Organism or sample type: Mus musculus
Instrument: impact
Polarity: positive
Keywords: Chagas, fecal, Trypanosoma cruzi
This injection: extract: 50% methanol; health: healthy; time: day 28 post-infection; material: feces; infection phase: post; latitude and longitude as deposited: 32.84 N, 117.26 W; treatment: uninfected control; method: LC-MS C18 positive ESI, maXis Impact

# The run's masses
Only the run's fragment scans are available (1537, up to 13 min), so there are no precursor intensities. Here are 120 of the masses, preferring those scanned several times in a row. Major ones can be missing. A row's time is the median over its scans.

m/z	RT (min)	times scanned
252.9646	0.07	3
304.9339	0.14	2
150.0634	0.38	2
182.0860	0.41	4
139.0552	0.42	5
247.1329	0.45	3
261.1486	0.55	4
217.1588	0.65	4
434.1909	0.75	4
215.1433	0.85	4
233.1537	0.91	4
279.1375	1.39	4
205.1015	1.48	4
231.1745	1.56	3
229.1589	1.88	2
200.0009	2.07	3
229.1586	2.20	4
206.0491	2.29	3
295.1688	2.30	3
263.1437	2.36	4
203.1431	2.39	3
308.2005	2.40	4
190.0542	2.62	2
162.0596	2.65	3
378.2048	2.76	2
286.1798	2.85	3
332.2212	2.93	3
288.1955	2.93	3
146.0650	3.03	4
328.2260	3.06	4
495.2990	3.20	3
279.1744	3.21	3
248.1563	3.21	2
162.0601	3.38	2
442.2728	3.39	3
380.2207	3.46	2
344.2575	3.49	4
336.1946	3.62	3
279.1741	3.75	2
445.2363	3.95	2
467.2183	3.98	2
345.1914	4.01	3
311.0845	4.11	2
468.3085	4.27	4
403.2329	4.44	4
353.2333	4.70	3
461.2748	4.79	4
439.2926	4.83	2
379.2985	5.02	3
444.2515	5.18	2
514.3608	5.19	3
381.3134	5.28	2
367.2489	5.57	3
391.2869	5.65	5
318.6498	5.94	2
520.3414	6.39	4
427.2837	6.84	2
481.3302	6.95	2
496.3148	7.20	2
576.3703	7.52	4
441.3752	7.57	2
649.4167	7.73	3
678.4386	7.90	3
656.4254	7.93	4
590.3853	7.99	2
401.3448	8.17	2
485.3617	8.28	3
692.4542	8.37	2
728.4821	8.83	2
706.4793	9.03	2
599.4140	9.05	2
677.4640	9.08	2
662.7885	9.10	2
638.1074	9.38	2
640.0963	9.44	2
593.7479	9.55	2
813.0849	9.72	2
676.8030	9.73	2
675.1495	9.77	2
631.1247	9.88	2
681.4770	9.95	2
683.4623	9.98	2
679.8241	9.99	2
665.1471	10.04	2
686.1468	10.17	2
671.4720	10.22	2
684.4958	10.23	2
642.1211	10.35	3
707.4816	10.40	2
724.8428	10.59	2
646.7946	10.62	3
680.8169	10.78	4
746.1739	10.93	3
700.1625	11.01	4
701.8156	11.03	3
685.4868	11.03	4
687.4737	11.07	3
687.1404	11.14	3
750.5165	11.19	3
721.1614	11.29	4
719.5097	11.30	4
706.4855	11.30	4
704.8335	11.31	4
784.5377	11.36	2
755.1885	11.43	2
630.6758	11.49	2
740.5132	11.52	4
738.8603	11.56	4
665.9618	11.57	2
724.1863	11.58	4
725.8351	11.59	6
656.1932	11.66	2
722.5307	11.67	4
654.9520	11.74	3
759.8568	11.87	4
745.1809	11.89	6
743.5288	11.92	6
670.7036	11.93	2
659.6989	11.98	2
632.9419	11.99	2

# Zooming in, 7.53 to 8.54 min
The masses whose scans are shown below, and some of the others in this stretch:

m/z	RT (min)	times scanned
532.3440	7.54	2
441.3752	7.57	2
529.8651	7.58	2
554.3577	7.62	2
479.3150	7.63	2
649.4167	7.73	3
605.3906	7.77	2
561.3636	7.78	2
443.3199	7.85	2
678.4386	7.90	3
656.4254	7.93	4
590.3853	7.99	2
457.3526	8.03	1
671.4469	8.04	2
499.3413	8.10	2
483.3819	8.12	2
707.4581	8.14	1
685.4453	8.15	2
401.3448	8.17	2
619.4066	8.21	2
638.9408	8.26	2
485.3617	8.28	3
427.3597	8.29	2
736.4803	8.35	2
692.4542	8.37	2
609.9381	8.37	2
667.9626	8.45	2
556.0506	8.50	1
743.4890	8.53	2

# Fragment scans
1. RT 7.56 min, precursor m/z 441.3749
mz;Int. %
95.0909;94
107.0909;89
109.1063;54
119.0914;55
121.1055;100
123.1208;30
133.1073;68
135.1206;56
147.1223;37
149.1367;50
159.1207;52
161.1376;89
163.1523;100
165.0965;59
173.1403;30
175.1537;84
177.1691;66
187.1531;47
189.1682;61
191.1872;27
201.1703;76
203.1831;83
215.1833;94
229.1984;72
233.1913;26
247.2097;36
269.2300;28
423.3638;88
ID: Neutral losses: H2O to 423.3638. Ion formula C30H49O2+; adduct and structure open. A better scan would help confirm this. Much of the strong signal is not assigned to this ion.

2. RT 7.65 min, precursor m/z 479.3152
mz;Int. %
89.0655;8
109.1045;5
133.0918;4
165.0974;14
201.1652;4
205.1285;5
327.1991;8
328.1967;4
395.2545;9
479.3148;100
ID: Peaks explained: 395.2545 C24H36NaO3+, 327.1991 C21H27O3+. C29H44NaO4+; most likely C29H44O4 as [M+Na]+. No structure assigned.

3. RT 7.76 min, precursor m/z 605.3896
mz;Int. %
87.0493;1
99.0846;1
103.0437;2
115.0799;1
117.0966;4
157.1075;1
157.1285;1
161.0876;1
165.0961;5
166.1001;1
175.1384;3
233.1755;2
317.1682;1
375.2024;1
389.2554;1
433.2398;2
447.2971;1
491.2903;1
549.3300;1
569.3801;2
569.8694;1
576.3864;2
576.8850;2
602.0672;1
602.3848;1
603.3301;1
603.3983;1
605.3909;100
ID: Neutral losses: C4H8 to 549.3300. No confident formula. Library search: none.

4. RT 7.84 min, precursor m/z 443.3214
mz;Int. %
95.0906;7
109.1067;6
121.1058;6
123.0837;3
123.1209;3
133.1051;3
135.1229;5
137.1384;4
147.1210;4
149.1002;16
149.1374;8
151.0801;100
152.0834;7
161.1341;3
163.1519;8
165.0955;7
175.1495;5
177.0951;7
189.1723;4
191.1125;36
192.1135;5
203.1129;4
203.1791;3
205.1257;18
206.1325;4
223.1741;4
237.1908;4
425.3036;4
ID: Ion formula probably C28H43O4+. A better scan would help confirm this. Much of the strong signal is not assigned to this ion.

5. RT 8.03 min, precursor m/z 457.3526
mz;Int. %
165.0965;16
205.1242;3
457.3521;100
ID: Ion formula probably C26H49O6+. A better scan would help confirm this.

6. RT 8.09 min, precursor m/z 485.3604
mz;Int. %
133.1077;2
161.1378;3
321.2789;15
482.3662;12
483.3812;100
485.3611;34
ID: Ion formula probably C29H50NaO4+. This ion alone may not settle the call. Much of the strong signal is not assigned to this ion.

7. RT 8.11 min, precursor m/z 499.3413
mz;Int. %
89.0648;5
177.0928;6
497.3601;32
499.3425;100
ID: Ion formula probably C29H48NaO5+. A better scan would help confirm this.

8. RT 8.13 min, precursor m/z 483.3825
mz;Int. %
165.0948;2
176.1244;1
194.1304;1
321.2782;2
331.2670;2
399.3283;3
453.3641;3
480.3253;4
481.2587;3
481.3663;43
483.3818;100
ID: Ion formula probably C30H52NaO3+. A better scan would help confirm this.

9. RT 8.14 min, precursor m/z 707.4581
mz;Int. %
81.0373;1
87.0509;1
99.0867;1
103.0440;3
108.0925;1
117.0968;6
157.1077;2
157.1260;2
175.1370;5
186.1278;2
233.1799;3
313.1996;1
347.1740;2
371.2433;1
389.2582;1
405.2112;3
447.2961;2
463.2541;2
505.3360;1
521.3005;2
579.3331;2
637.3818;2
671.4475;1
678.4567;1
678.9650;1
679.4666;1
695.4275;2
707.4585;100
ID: Neutral losses: CO to 679.4666. Ion formula probably C34H68NaO13+. A better scan would help confirm this.

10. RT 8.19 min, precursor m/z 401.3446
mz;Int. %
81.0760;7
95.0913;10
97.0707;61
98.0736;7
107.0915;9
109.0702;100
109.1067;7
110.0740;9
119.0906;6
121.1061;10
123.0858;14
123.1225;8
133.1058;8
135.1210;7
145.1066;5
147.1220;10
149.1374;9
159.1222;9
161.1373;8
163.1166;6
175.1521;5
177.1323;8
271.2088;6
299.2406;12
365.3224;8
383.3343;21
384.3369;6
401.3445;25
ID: Neutral losses: H2O to 383.3343. C27H45O2+; most likely C27H44O2 as [M+H]+. No structure assigned. Much of the strong signal is not assigned to this ion.

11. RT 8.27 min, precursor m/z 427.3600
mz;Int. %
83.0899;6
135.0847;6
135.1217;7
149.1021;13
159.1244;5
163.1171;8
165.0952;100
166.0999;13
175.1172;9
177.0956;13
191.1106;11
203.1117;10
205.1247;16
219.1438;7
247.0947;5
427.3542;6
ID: Ion formula probably C29H47O2+. A better scan would help confirm this. Much of the strong signal is not assigned to this ion.

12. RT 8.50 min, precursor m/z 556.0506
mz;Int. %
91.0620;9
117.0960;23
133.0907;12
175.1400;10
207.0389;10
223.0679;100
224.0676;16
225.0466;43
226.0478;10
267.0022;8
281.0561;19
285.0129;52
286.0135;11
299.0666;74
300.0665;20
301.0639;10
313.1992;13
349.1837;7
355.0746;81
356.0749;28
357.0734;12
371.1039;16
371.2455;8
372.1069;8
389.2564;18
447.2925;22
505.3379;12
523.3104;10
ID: Likely siloxane background ion. Estimated probability 0.95.

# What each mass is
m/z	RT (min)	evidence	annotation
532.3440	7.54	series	probably a PEG-type polymer or detergent, one of a series 44.026 Da apart in neutral mass
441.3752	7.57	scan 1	probably C30H49O2+ (the spectrum may be mixed)
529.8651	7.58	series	probably a PEG-type polymer or detergent, one of a series 44.026 Da apart in neutral mass
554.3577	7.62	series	probably a PEG-type polymer or detergent, one of a series 44.026 Da apart in neutral mass
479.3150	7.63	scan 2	probably C29H44O4 [M+Na]+
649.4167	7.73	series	probably a PEG-type polymer or detergent, one of a series 44.026 Da apart in neutral mass
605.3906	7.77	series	probably a PEG-type polymer or detergent, one of a series 44.026 Da apart in neutral mass
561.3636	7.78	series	probably a PEG-type polymer or detergent, one of a series 44.026 Da apart in neutral mass
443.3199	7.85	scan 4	tentatively C28H43O4+ (the spectrum may be mixed)
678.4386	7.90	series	probably a PEG-type polymer or detergent, one of a series 44.026 Da apart in neutral mass
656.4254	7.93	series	probably a PEG-type polymer or detergent, one of a series 44.026 Da apart in neutral mass
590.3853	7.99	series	probably a PEG-type polymer or detergent, one of a series 44.026 Da apart in neutral mass
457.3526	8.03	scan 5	tentatively C26H49O6+
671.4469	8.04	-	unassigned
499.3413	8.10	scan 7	tentatively C29H48NaO5+
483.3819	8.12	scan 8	tentatively C30H52NaO3+
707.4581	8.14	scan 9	tentatively C34H68NaO13+, in a PEG-type series, so probably a contaminant
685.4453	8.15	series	probably a PEG-type polymer or detergent, one of a series 44.026 Da apart in neutral mass
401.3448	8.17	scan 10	probably C27H44O2 [M+H]+ (the spectrum may be mixed)
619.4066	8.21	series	probably a PEG-type polymer or detergent, one of a series 44.026 Da apart in neutral mass
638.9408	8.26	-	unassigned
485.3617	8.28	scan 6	tentatively C29H50NaO4+ (the spectrum may be mixed)
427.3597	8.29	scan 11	tentatively C29H47O2+ (the spectrum may be mixed)
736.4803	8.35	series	probably a PEG-type polymer or detergent, one of a series 44.026 Da apart in neutral mass
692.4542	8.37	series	probably a PEG-type polymer or detergent, one of a series 44.026 Da apart in neutral mass
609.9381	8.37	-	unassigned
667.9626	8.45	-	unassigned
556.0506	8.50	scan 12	probably a siloxane background ion
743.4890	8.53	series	probably a PEG-type polymer or detergent, one of a series 44.026 Da apart in neutral mass